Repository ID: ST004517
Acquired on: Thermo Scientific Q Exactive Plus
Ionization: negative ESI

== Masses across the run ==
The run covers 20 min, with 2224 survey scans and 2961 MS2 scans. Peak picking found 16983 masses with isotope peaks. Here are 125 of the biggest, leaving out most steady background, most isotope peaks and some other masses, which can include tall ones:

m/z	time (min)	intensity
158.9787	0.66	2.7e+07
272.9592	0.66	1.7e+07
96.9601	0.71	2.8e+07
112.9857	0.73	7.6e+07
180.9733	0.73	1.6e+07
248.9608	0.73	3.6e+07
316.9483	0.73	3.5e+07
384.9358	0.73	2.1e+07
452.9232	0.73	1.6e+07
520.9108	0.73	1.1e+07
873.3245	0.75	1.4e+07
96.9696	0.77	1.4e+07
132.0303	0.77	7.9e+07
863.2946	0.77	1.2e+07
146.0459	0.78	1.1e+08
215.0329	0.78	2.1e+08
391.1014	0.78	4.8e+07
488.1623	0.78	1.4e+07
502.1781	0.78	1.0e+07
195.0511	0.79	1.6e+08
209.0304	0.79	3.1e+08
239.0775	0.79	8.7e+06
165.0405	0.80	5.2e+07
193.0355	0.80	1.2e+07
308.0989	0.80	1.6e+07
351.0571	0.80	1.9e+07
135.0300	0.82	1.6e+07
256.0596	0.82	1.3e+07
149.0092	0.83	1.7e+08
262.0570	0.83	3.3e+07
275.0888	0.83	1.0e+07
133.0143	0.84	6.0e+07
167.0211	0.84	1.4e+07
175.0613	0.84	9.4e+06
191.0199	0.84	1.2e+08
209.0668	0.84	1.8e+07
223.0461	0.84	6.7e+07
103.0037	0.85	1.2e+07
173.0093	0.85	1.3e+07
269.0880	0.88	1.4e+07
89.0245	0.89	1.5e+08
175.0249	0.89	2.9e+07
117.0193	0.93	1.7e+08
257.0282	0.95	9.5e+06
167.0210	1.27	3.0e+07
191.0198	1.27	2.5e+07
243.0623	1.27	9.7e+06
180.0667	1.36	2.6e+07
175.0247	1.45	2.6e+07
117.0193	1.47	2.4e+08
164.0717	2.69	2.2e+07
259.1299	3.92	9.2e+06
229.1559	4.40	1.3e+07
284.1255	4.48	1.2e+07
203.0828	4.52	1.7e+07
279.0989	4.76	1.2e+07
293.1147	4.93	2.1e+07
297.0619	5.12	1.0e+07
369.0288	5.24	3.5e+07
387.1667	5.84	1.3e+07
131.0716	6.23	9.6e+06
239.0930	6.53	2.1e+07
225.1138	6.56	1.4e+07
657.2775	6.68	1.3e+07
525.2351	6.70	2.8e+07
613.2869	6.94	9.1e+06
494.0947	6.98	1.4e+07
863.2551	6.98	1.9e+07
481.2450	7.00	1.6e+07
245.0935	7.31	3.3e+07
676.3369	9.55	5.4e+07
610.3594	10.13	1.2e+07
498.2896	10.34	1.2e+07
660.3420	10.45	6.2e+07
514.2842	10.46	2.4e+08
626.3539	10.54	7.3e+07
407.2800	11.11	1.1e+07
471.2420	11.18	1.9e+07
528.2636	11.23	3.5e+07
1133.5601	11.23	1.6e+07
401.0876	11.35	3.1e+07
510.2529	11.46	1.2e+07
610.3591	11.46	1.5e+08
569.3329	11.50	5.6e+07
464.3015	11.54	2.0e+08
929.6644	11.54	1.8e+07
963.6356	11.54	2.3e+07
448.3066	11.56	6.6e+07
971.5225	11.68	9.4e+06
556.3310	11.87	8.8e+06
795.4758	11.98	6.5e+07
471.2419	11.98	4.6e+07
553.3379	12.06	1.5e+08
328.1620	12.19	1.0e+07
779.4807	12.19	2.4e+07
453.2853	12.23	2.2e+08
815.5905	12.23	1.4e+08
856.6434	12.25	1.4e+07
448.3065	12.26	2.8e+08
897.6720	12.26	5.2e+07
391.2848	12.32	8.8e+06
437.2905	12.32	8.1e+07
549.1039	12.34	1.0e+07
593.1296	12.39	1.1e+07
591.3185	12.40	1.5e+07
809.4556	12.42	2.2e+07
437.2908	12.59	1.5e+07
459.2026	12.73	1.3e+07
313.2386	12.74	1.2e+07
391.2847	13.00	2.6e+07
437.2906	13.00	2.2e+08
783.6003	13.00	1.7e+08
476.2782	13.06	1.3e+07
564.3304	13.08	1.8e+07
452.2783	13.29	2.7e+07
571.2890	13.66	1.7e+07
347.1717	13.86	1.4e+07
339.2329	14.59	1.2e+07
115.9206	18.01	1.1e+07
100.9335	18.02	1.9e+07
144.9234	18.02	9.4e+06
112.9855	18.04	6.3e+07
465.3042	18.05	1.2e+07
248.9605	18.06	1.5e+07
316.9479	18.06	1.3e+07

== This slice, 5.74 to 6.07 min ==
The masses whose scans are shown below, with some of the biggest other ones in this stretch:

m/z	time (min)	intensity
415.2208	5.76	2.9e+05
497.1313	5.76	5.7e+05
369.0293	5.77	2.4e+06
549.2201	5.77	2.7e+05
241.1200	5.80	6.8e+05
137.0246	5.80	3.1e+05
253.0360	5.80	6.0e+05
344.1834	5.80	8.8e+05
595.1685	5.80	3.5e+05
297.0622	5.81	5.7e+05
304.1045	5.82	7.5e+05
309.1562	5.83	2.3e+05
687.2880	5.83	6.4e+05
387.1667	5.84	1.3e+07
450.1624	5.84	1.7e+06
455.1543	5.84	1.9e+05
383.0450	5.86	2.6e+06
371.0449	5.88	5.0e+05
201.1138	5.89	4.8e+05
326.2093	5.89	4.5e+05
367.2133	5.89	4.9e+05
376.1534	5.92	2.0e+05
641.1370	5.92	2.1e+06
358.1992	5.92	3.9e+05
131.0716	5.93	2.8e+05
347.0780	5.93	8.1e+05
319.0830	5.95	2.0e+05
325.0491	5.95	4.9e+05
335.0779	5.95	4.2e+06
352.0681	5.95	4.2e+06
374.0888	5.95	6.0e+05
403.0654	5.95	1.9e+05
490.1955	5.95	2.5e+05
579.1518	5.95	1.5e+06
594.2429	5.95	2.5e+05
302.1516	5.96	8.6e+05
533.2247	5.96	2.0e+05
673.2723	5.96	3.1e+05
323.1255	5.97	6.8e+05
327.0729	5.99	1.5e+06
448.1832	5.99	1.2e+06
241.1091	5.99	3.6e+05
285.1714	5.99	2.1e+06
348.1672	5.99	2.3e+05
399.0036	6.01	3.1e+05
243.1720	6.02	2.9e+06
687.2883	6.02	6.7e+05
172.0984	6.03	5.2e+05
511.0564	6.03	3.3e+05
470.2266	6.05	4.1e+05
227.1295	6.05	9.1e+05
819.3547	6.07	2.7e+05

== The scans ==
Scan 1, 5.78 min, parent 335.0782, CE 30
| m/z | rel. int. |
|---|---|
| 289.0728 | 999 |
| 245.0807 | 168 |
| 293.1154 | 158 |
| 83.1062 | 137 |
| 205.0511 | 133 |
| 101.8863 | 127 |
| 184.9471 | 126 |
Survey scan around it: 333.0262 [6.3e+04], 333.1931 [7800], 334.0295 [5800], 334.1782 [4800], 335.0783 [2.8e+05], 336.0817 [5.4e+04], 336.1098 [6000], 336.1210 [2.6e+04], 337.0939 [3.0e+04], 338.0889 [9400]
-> Composition C16H15O8-; not identified further.
Assigned peaks: 205.0511: C11H9O4-; 289.0728: C15H13O6-

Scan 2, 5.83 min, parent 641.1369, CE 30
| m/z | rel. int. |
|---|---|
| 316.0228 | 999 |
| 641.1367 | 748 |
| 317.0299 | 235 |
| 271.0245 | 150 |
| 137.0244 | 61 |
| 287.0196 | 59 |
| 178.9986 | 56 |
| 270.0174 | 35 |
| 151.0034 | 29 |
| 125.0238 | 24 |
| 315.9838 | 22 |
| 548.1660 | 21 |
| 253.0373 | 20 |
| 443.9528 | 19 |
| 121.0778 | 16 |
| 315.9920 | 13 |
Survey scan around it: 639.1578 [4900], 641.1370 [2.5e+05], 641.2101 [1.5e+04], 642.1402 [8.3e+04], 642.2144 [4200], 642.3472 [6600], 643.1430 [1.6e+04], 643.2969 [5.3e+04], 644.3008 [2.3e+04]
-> Tentatively O=c1c(OC2OC(CO)C(OC3OC(CO)C(O)C(O)C3O)C(O)C2O)c(-c2cc(O)c(O)c(O)c2)oc2cc(O)cc(O)c12 or a related isomer (C27H30O18, [M-H]-). Likely class: Flavonoids.
Candidates for C27H30O18 [M-H]-, with the chance of each: 0.14 O=c1c(OC2OC(CO)C(OC3OC(CO)C(O)C(O)C3O)C(O)C2O)c(-c2cc(O)c(O)c(O)c2)oc2cc(O)cc(O)c12; 0.14 O=c1c(OC2OC(COC3OC(CO)C(O)C(O)C3O)C(O)C(O)C2O)c(-c2cc(O)c(O)c(O)c2)oc2cc(O)cc(O)c12; 0.07 myricetin 3-O-glucosyl-(1->2)-glucoside, O=c1c(OC2OC(CO)C(O)C(O)C2OC2OC(CO)C(O)C(O)C2O)c(-c2cc(O)c(O)c(O)c2)oc2cc(O)cc(O)c12; 0.65 none of these
Assigned peaks: 137.0244: C7H5O3-; 316.0228: C15H8O8-•; 317.0299: C15H9O8-; 641.1367: C27H29O18- precursor

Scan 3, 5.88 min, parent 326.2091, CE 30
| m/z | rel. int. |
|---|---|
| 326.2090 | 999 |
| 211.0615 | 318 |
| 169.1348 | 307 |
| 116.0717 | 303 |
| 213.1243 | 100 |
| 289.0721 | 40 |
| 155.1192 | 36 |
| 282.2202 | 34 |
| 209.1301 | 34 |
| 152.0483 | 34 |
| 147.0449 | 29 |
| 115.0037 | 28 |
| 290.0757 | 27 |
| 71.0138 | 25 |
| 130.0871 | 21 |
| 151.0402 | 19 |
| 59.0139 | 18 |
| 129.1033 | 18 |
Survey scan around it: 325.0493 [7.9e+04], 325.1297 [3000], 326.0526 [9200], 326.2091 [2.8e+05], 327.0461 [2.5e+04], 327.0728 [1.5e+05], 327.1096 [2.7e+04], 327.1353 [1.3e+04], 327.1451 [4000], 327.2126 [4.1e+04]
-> Composition C16H28N3O4-; not identified further.
Assigned peaks: 59.0139: C2H3O2-; 71.0138: C3H3O2-; 115.0037: C4H3O4-; 116.0717: C5H10NO2-; 129.1033: C6H13N2O-; 130.0871: C6H12NO2-; 147.0449: C9H7O2-; 151.0402: C8H7O3-; 152.0483: C8H8O3-•; 155.1192: C8H15N2O-; 169.1348: C9H17N2O-; 209.1301: C11H17N2O2-; 213.1243: C10H17N2O3-; 326.2090: C16H28N3O4- precursor

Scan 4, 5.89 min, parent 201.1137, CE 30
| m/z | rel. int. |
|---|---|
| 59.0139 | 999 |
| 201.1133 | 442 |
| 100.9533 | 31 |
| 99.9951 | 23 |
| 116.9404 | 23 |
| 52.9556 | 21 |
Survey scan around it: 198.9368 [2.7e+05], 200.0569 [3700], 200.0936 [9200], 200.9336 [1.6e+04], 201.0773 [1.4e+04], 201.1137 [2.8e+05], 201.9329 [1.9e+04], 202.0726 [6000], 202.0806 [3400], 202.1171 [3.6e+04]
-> Ion C10H17O4-, likely [M-H]- of C10H18O4; structure open.
Assigned peaks: 59.0139: C2H3O2-; 201.1133: C10H17O4- precursor

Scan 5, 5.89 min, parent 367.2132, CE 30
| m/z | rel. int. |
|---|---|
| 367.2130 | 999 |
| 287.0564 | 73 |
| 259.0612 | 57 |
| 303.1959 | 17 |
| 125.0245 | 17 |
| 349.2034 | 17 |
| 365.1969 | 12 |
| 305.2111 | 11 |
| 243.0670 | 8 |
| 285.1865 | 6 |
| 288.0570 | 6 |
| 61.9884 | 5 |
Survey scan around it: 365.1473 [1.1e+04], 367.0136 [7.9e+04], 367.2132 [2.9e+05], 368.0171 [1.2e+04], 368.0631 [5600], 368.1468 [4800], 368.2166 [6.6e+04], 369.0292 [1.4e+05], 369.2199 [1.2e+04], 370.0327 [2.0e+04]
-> Ion formula probably C20H31O6-.

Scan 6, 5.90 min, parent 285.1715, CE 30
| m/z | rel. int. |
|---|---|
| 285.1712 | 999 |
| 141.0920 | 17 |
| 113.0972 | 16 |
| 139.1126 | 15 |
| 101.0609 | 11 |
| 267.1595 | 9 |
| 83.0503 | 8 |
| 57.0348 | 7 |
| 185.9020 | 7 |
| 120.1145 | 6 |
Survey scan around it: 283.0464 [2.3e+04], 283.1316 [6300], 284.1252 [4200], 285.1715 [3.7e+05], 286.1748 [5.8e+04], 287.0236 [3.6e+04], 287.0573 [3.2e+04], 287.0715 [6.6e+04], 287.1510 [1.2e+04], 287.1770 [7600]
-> Tentatively 6-oxopentadecanedioic acid, O=C(O)CCCCCCCCC(=O)CCCCC(=O)O (C15H26O5, [M-H]-). Likely class: Fatty Acyls.
Candidates for C15H26O5 [M-H]-, with the chance of each: 0.58 6-oxopentadecanedioic acid, O=C(O)CCCCCCCCC(=O)CCCCC(=O)O; 0.03 CC(C)CC(=O)C1(O)OC2C(CCC(C)(O)C2O)C1C; 0.39 none of these
Assigned peaks: 57.0348: C3H5O-; 83.0503: C5H7O-; 101.0609: C5H9O2-; 113.0972: C7H13O-; 139.1126: C9H15O-; 141.0920: C8H13O2-; 267.1595: C15H23O4-; 285.1712: C15H25O5- precursor

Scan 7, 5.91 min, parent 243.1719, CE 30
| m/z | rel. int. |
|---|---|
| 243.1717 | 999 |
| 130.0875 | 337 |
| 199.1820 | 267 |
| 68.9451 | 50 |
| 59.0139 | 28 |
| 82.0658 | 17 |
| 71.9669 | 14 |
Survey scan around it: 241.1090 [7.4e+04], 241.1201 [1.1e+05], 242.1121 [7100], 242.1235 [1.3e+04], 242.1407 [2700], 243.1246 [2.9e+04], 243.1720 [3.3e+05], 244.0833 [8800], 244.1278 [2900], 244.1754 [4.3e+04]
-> Ion C12H23N2O3-, likely [M-H]- of C12H24N2O3; structure open. Likely class: Carboxylic acids and derivatives.
Assigned peaks: 59.0139: C2H3O2-; 82.0658: C5H8N-; 130.0875: C6H12NO2-; 199.1820: C11H23N2O-; 243.1717: C12H23N2O3- precursor

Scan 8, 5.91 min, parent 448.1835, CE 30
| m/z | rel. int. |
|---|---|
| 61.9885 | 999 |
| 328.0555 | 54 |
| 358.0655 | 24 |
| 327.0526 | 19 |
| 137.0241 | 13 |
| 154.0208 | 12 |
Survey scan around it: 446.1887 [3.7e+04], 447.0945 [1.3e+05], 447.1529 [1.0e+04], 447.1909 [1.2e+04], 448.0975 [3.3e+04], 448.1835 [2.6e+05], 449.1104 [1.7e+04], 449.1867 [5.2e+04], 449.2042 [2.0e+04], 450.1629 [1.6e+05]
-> Tentative formulas, best first: C19H30NO11- 0.84.

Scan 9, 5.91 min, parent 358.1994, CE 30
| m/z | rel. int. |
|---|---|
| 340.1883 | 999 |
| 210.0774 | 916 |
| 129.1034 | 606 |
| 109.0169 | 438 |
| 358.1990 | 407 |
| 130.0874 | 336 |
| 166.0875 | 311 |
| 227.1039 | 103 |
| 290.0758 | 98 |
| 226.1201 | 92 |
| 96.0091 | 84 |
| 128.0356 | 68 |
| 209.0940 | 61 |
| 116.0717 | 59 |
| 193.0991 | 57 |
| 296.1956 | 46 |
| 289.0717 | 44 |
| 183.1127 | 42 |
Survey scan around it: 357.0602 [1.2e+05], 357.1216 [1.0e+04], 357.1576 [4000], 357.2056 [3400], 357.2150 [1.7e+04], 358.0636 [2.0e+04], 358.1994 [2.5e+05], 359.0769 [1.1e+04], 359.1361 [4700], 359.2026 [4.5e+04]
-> Ion C16H28N3O6-, likely [M-H]- of C16H29N3O6; structure open.
Assigned peaks: 96.0091: C4H2NO2-; 109.0169: C5H3NO2-•; 116.0717: C5H10NO2-; 128.0356: C5H6NO3-; 129.1034: C6H13N2O-; 130.0874: C6H12NO2-; 166.0875: C9H12NO2-; 193.0991: C10H13N2O2-; 209.0940: C10H13N2O3-; 210.0774: C10H12NO4-; 226.1201: C10H16N3O3-; 227.1039: C10H15N2O4-; 340.1883: C16H26N3O5-; 358.1990: C16H28N3O6- precursor

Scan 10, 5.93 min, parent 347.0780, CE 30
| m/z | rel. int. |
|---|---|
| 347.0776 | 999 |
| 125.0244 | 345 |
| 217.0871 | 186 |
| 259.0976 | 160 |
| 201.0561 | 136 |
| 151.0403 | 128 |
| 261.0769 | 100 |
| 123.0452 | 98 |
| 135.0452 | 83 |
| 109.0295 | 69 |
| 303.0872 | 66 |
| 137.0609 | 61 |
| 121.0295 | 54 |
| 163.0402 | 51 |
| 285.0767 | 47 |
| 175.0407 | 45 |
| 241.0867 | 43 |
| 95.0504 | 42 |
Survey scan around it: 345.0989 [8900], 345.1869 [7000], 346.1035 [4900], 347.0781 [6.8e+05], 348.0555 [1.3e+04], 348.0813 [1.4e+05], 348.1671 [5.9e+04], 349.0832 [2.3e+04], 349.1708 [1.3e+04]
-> Ion C17H15O8-, likely [M-H]- of C17H16O8; structure open.
Candidates for C17H16O8 [M-H]-, with the chance of each: 0.21 Dryopteric acid, O=C(O)CC1c2c(O)cc(O)cc2OC(c2ccc(O)c(O)c2)C1O; 0.10 O=C(O)CC1(c2ccc(O)c(O)c2)Oc2cc(O)cc(O)c2CC1O; 0.05 O=C(O)Cc1c(O)cc(O)c2c1OC(c1ccc(O)c(O)c1)C(O)C2; 0.64 none of these
Assigned peaks: 95.0504: C6H7O-; 109.0295: C6H5O2-; 121.0295: C7H5O2-; 123.0452: C7H7O2-; 125.0244: C6H5O3-; 135.0452: C8H7O2-; 137.0609: C8H9O2-; 151.0403: C8H7O3-; 163.0402: C9H7O3-; 175.0407: C10H7O3-; 201.0561: C12H9O3-; 217.0871: C13H13O3-; 241.0867: C15H13O3-; 259.0976: C15H15O4-; 261.0769: C14H13O5-; 285.0767: C16H13O5-; 303.0872: C16H15O6-; 347.0776: C17H15O8- precursor

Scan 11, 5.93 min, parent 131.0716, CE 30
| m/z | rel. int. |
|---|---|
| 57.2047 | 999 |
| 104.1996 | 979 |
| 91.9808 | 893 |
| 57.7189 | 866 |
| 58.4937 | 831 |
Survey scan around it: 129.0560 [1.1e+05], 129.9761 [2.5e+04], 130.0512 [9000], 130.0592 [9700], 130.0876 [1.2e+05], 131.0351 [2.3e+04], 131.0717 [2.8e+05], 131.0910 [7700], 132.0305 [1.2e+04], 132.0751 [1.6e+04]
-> Composition C6H11O3-; not identified further. This scan alone may not settle the call. Some main peaks are unassigned, so the spectrum may be mixed.

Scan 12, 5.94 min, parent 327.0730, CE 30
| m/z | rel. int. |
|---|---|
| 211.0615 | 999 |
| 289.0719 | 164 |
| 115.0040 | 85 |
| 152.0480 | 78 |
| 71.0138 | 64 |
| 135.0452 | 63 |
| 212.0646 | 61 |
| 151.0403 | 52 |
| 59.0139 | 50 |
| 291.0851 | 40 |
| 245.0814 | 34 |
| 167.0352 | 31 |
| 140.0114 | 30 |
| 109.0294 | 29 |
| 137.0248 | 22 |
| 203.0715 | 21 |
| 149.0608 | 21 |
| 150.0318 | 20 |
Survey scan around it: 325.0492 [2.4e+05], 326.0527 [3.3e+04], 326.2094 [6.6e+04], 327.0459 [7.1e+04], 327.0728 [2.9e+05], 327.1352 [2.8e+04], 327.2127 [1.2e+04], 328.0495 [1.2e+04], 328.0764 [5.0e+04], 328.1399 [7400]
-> Ion C14H15O9-, likely [M-H]- of C14H16O9; structure open.
Assigned peaks: 59.0139: C2H3O2-; 71.0138: C3H3O2-; 115.0040: C4H3O4-; 135.0452: C8H7O2-; 151.0403: C8H7O3-; 211.0615: C10H11O5-

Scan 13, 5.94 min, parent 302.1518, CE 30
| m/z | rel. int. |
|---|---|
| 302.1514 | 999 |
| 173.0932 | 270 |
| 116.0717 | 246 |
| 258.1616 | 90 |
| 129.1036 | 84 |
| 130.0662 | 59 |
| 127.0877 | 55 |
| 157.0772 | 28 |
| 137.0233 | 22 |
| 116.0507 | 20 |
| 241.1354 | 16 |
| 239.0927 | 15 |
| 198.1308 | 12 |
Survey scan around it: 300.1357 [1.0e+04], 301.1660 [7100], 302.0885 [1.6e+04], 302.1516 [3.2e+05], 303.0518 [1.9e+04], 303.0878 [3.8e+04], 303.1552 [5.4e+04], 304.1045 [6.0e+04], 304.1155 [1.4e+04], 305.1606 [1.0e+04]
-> Composition C16H20N3O3-; not identified further. Likely class: Carboxylic acids and derivatives.
Assigned peaks: 116.0507: C8H6N-; 116.0717: C5H10NO2-; 127.0877: C6H11N2O-; 129.1036: C6H13N2O-; 130.0662: C9H8N-; 157.0772: C10H9N2-; 173.0932: C7H13N2O3-; 241.1354: C15H17N2O-; 258.1616: C15H20N3O-; 302.1514: C16H20N3O3- precursor

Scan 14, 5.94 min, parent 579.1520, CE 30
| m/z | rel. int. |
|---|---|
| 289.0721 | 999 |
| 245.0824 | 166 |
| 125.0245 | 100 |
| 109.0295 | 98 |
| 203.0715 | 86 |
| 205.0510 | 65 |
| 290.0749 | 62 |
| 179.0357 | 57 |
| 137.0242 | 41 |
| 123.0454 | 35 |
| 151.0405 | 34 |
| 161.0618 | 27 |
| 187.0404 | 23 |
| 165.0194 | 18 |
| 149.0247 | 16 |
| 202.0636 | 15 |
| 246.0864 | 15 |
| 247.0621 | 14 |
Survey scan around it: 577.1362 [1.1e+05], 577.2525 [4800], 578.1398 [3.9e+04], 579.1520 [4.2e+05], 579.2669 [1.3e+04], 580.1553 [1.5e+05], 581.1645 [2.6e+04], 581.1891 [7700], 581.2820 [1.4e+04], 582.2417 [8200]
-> Elutes with scan 1, and together they fit one molecule, C15H14O6, as [M+HCOO]- there and [2M-H]- here. So this ion is probably C30H27O12-.
Assigned peaks: 109.0295: C6H5O2-; 125.0245: C6H5O3-; 137.0242: C7H5O3-; 179.0357: C9H7O4-; 203.0715: C12H11O3-; 205.0510: C11H9O4-; 245.0824: C14H13O4-; 289.0721: C15H13O6-

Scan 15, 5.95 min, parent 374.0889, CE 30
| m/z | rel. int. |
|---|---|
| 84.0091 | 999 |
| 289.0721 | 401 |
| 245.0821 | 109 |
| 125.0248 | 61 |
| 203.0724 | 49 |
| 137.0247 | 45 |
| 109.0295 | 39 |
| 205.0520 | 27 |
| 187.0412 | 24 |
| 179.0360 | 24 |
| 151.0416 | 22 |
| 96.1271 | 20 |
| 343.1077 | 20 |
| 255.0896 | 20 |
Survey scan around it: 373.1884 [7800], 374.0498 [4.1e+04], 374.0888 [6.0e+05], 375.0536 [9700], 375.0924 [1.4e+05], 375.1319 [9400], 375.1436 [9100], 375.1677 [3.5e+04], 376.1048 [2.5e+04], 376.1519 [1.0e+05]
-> Ion formula probably C18H16NO8-.
Assigned peaks: 84.0091: C3H2NO2-; 125.0248: C6H5O3-; 137.0247: C7H5O3-; 245.0821: C14H13O4-; 289.0721: C15H13O6-

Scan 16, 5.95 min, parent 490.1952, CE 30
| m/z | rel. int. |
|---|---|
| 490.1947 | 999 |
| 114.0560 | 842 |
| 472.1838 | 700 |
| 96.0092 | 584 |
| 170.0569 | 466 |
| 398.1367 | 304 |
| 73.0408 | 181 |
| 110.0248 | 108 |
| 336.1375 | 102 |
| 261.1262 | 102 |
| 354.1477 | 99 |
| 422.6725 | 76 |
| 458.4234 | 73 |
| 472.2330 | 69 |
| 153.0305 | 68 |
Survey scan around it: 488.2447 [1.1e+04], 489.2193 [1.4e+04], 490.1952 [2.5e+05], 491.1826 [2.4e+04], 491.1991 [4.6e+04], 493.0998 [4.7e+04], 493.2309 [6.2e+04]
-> Ion formula probably C22H28N5O8-.
Candidates for C22H29N5O8 [M-H]-, with the chance of each: 0.07 NCC(=O)NC(CC(=O)O)C(=O)NCC(=O)NC(Cc1ccccc1)C(=O)N1CCCC1C(=O)O; 0.04 NC(=O)CC(NC(=O)C(Cc1ccccc1)NC(=O)C(N)CC(=O)O)C(=O)N1CCCC1C(=O)O (in silico); 0.89 none of these
Assigned peaks: 73.0408: C2H5N2O-; 96.0092: C4H2NO2-; 110.0248: C5H4NO2-; 114.0560: C5H8NO2-; 153.0305: C6H5N2O3-; 170.0569: C6H8N3O3-; 261.1262: C17H15N3-•; 398.1367: C20H20N3O6-; 472.1838: C22H26N5O7-; 490.1947: C22H28N5O8- precursor

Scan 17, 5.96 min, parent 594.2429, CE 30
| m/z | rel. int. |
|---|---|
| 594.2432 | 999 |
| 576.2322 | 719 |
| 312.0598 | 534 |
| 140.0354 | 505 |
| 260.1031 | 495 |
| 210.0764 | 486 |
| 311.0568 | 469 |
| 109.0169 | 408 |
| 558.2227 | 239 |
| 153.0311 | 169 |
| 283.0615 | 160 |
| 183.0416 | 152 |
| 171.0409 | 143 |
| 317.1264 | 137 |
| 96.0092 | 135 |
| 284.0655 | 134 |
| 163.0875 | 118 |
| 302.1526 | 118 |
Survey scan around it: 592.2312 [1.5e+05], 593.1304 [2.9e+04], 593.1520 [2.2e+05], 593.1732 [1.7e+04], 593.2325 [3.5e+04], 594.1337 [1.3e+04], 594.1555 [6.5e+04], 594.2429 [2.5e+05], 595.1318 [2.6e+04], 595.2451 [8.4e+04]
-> Losses from the precursor: H2O to 576.2322. By mass alone: 171.0409 C6H7N2O4-, 153.0311 C6H5N2O3-, 140.0354 C6H6NO3-, 96.0092 C4H2NO2-.

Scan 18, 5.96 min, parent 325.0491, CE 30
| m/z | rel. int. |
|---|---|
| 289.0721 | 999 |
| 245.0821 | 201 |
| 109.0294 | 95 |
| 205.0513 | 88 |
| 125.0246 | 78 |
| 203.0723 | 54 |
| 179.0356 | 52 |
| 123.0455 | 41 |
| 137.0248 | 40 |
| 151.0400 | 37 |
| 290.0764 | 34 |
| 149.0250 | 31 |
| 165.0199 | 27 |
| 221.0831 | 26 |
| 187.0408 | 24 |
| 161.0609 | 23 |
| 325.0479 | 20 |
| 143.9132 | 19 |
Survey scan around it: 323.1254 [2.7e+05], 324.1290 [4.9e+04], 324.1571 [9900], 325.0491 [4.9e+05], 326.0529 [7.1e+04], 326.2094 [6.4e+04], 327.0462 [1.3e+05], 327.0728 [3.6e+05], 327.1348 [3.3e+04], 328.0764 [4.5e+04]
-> Elutes with scan 1, and together they fit one molecule, C15H14O6, as [M+HCOO]- there and [M+Cl]- here. That would make the ion C15H14ClO6-.
Candidates for C15H14O6 [M+Cl]-, with the chance of each: 0.13 epicatechin, Oc1cc(O)c2c(c1)OC(c1ccc(O)c(O)c1)C(O)C2; 0.05 Oc1cc(O)c(CC2OC2c2ccc(O)c(O)c2)c(O)c1; 0.82 none of these
Assigned peaks: 109.0294: C6H5O2-; 123.0455: C7H7O2-; 125.0246: C6H5O3-; 137.0248: C7H5O3-; 179.0356: C9H7O4-; 205.0513: C11H9O4-; 245.0821: C14H13O4-; 289.0721: C15H13O6-; 325.0479: C15H14ClO6- precursor

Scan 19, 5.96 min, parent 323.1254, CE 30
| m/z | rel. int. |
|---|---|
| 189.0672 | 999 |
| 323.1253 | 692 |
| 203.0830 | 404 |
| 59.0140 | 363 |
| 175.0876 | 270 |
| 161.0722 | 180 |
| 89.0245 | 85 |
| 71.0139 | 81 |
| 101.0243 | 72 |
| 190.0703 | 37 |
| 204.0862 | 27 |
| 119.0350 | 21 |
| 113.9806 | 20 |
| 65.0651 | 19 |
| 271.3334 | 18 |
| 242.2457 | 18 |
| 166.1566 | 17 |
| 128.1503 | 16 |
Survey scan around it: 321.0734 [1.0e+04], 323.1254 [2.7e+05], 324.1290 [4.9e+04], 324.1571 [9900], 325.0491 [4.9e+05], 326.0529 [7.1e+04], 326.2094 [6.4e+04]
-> Likely Quinoxalinedione + 2Methyl +, Cc1cc2[nH]c(=O)c(=O)n(CC(O)C(O)C(O)CO)c2cc1C (C15H20N2O6, [M-H]-). Likely class: Diazanaphthalenes.
Candidates for C15H20N2O6 [M-H]-, with the chance of each: 0.83 Quinoxalinedione + 2Methyl +, Cc1cc2[nH]c(=O)c(=O)n(CC(O)C(O)C(O)CO)c2cc1C; 0.17 none of these
Assigned peaks: 59.0140: C2H3O2-; 71.0139: C3H3O2-; 89.0245: C3H5O3-; 101.0243: C4H5O3-; 161.0722: C9H9N2O-; 175.0876: C10H11N2O-; 189.0672: C10H9N2O2- from *n1c(=O)c(=O)[nH]c2cc(C)c(C)cc21; 203.0830: C11H11N2O2- from *Cn1c(=O)c(=O)[nH]c2cc(C)c(C)cc21; 323.1253: C15H19N2O6- precursor

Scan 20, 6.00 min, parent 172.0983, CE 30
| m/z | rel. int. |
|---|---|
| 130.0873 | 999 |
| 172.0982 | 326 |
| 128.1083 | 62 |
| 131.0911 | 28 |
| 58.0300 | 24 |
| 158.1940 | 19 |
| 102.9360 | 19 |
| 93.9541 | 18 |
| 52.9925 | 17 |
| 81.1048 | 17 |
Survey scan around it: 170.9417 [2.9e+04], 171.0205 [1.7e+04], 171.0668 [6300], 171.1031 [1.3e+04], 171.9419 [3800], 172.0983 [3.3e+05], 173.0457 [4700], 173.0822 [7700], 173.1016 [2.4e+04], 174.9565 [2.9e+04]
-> Tentatively N-acetyl-l-leucine, CC(=O)NC(CC(C)C)C(=O)O or a related isomer (C8H15NO3, [M-H]-). Likely class: Carboxylic acids and derivatives.
Assigned peaks: 128.1083: C7H14NO-; 130.0873: C6H12NO2-; 172.0982: C8H14NO3- precursor

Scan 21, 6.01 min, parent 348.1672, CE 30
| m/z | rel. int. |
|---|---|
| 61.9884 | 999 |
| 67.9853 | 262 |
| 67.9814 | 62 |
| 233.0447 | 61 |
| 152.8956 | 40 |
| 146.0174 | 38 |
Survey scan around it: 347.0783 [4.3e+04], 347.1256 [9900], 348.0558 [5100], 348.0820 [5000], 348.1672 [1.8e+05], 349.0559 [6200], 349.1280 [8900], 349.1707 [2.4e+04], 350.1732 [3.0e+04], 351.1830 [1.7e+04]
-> Appears at about the same time as scan 6, and the two masses fit one molecule, C15H26O5, as [M-H]- there and [M+NO3]- here. That would make the ion C15H26NO8-.

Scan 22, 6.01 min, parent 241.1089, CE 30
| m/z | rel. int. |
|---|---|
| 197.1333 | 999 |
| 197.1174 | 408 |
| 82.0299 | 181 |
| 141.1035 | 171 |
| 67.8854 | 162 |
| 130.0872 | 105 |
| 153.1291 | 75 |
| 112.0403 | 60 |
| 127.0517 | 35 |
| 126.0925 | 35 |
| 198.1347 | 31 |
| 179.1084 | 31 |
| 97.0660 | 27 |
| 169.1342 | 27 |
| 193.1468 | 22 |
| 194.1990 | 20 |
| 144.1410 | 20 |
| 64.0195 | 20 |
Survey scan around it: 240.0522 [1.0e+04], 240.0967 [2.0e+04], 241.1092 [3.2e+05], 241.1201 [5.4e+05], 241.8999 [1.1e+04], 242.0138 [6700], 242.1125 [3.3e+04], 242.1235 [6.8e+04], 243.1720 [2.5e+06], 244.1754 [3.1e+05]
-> Composition C12H17O5-; not identified further. This scan alone may not settle the call. The spectrum may be mixed.

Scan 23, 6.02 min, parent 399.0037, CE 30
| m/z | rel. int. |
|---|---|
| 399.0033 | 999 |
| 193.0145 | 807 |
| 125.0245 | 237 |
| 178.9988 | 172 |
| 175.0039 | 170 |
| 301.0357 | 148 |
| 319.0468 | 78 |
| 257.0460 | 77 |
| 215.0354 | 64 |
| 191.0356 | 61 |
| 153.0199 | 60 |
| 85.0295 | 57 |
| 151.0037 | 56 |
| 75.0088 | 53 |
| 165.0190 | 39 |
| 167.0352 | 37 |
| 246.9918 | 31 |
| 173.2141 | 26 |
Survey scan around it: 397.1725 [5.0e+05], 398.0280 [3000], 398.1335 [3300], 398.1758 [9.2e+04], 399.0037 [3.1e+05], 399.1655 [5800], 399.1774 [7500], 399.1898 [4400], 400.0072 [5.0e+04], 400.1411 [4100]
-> Ion C15H11O11S-, likely [M-H]- of C15H12O11S; structure open.
Assigned peaks: 75.0088: C2H3O3-; 85.0295: C4H5O2-; 125.0245: C6H5O3-; 153.0199: C7H5O4-; 165.0190: C8H5O4-; 167.0352: C8H7O4-; 191.0356: C10H7O4-; 193.0145: C9H5O5-; 215.0354: C12H7O4-; 257.0460: C14H9O5-; 301.0357: C15H9O7-; 319.0468: C15H11O8-; 399.0033: C15H11O11S- precursor

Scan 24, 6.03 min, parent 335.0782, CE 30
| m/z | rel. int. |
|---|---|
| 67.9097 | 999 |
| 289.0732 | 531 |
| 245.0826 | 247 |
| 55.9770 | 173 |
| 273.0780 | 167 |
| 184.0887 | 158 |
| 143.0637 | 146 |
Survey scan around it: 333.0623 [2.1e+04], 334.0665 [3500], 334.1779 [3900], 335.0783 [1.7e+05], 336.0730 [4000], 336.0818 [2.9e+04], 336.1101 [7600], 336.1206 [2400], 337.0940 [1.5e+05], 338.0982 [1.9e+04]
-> Appears at about the same time as scan 18, and the two masses fit one molecule, C15H14O6, as [M+Cl]- there and [M+HCOO]- here. So this ion is probably C16H15O8-.

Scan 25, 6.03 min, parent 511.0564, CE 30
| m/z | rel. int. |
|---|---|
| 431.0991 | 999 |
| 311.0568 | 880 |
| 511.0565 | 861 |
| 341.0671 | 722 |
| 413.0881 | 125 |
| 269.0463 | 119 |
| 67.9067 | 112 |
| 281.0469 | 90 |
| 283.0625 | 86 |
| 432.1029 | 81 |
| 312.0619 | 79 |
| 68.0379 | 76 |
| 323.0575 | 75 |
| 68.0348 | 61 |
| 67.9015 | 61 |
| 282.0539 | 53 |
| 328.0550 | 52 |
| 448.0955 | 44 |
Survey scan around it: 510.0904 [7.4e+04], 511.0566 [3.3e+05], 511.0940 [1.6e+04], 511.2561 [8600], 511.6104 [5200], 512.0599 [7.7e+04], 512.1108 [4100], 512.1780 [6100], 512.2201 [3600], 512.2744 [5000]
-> Ion C21H19O13S-, likely [M-H]- of C21H20O13S; structure open.
Assigned peaks: 269.0463: C15H9O5-; 311.0568: C17H11O6-; 341.0671: C18H13O7-; 413.0881: C21H17O9-; 431.0991: C21H19O10-; 511.0565: C21H19O13S- precursor

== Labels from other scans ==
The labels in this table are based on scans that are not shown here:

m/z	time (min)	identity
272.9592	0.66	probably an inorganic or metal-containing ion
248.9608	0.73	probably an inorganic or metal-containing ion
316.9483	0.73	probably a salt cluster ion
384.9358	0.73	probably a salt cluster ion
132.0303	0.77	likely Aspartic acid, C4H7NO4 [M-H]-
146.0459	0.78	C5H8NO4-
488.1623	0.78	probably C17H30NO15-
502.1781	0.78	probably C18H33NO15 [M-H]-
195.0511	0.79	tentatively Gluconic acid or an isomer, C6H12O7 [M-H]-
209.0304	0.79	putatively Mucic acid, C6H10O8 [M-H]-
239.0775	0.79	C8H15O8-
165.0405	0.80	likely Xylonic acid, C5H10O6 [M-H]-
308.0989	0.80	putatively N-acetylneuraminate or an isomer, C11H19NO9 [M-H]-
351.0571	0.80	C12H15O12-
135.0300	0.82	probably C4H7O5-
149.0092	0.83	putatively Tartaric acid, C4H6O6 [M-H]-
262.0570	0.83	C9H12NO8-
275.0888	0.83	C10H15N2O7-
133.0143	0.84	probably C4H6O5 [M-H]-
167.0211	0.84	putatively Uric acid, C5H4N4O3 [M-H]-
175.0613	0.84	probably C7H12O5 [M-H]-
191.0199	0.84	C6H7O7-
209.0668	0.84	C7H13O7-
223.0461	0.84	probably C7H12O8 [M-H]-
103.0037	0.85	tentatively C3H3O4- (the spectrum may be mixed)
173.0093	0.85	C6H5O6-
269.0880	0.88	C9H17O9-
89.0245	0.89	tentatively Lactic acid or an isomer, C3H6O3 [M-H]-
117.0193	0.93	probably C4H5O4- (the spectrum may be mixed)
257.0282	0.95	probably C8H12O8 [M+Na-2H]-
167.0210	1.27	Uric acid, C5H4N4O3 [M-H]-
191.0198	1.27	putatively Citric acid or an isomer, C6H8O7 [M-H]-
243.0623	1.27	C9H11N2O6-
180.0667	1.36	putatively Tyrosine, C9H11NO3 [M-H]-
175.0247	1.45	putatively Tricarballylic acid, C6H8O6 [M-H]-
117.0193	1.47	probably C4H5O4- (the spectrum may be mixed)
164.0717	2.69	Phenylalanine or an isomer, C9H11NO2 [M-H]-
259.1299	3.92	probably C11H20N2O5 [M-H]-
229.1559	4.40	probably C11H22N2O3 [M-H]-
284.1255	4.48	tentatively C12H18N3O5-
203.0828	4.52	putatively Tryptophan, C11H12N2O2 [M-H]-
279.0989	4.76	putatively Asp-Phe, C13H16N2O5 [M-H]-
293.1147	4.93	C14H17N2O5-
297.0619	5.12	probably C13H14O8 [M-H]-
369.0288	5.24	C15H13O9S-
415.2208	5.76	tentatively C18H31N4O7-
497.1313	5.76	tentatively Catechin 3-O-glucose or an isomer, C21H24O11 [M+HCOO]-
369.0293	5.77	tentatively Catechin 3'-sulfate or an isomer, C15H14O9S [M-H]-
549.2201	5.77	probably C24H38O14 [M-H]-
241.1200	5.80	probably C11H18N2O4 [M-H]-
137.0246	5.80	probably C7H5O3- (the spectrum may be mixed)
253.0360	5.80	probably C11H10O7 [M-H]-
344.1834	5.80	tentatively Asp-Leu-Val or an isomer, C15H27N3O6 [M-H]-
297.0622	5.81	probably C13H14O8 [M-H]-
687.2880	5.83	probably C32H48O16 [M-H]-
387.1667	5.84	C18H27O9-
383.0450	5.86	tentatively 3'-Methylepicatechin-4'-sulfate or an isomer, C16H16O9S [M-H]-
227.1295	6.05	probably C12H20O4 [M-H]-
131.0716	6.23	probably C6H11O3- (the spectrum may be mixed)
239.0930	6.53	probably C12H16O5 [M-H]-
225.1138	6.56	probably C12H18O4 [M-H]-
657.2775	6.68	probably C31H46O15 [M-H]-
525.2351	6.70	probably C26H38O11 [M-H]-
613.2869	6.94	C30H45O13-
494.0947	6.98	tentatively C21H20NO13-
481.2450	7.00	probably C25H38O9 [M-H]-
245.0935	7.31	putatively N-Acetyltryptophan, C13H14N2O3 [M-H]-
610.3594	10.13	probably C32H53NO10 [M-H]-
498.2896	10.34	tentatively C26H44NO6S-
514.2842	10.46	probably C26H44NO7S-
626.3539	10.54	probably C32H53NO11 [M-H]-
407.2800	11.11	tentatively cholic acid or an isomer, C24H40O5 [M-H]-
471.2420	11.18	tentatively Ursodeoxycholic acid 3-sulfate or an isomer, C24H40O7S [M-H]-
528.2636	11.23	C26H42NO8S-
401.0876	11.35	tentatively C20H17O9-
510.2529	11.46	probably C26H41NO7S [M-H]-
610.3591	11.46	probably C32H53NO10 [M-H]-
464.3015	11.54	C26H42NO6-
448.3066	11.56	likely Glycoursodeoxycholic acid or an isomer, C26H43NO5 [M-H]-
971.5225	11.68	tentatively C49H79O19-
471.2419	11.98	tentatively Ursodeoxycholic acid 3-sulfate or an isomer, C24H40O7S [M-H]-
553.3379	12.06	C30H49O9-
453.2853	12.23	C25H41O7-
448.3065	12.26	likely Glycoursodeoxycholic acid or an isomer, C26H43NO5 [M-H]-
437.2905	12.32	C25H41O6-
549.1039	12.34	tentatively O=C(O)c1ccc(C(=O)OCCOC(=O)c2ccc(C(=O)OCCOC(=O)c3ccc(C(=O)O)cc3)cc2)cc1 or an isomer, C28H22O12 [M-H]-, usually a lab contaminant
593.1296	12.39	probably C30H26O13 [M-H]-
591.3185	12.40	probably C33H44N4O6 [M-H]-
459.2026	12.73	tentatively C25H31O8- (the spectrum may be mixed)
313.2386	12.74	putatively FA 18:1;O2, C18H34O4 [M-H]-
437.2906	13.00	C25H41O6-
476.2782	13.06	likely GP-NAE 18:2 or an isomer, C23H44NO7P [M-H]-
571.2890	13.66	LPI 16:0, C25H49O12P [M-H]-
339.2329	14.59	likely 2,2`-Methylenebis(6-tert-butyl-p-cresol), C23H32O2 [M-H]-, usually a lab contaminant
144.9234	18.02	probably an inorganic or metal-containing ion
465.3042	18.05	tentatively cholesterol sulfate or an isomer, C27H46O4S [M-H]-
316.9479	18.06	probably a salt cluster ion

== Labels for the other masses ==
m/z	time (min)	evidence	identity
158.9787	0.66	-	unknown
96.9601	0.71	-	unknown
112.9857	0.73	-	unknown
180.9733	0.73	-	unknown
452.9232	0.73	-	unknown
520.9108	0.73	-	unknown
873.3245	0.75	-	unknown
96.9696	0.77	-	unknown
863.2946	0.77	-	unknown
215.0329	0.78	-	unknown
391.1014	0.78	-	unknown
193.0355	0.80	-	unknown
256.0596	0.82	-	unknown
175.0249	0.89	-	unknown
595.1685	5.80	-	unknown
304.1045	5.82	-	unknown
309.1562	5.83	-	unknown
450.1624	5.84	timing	probably [M+NO3]- of the molecule that gives 387.1667 (C18H28O9)
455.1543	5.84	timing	probably [M-H+HCOONa]- of the molecule that gives 387.1667 (C18H28O9)
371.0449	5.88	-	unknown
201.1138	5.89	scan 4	probably C10H18O4 [M-H]-
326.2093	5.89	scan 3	C16H28N3O4-
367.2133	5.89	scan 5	tentatively C20H31O6-
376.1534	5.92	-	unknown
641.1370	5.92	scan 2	tentatively O=c1c(OC2OC(CO)C(OC3OC(CO)C(O)C(O)C3O)C(O)C2O)c(-c2cc(O)c(O)c(O)c2)oc2cc(O)cc(O)c12 or an isomer, C27H30O18 [M-H]-
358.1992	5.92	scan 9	probably C16H29N3O6 [M-H]-
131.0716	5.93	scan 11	probably C6H11O3- (the spectrum may be mixed)
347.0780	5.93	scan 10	probably C17H16O8 [M-H]-
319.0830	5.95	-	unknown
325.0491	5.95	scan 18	probably C15H14O6 [M+Cl]-
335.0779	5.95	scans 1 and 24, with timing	probably [M+HCOO]- of the molecule that gives 325.0491 (C15H14O6)
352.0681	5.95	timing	probably [M+NO3]- of the molecule that gives 325.0491 (C15H14O6)
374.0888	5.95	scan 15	tentatively C18H16NO8-
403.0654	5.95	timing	probably [M+CF3COO]- of the molecule that gives 325.0491 (C15H14O6)
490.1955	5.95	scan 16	tentatively C22H28N5O8-
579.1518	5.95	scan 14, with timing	probably [2M-H]- of the molecule that gives 325.0491 (C15H14O6)
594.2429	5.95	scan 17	unknown
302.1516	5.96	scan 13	C16H20N3O3-
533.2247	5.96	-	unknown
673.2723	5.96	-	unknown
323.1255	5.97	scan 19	likely Quinoxalinedione + 2Methyl +, C15H20N2O6 [M-H]-
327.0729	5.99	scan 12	probably C14H16O9 [M-H]-
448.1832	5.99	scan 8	unknown
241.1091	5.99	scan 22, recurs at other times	probably C12H17O5- (the spectrum may be mixed) (perhaps background, or a peak's tail)
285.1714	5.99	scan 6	tentatively 6-oxopentadecanedioic acid, C15H26O5 [M-H]-
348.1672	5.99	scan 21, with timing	probably [M+NO3]- of the molecule that gives 285.1714 (tentatively 6-oxopentadecanedioic acid)
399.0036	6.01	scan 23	probably C15H12O11S [M-H]-
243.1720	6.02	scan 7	probably C12H24N2O3 [M-H]-
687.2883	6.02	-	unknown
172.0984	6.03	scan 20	tentatively N-acetyl-l-leucine or an isomer, C8H15NO3 [M-H]-
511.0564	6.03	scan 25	probably C21H20O13S [M-H]-
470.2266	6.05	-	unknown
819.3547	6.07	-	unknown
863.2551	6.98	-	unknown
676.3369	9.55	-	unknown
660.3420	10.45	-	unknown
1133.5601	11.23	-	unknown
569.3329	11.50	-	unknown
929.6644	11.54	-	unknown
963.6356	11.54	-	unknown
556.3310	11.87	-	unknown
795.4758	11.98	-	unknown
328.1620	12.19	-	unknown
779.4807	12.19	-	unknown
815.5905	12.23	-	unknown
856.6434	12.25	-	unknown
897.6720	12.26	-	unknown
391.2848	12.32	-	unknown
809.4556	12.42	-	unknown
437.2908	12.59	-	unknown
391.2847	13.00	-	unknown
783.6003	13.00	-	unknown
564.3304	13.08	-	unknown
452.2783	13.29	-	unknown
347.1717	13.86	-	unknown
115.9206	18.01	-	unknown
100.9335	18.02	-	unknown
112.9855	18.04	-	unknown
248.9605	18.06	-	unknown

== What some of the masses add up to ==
- At 5.84 min, 3 masses probably come from one molecule, C18H28O9: 387.1667 [M-H]-, 450.1624 [M+NO3]- and 455.1543 [M-H+HCOONa]-.
- At 5.95 min, 5 masses probably come from one molecule, C15H14O6: 325.0491 [M+Cl]-, 335.0779 [M+HCOO]-, 352.0681 [M+NO3]-, 403.0654 [M+CF3COO]- and 579.1518 [2M-H]-.
- At 5.99 min, 2 masses probably come from one molecule, tentatively 6-oxopentadecanedioic acid (C15H26O5): 285.1714 [M-H]- and 348.1672 [M+NO3]-.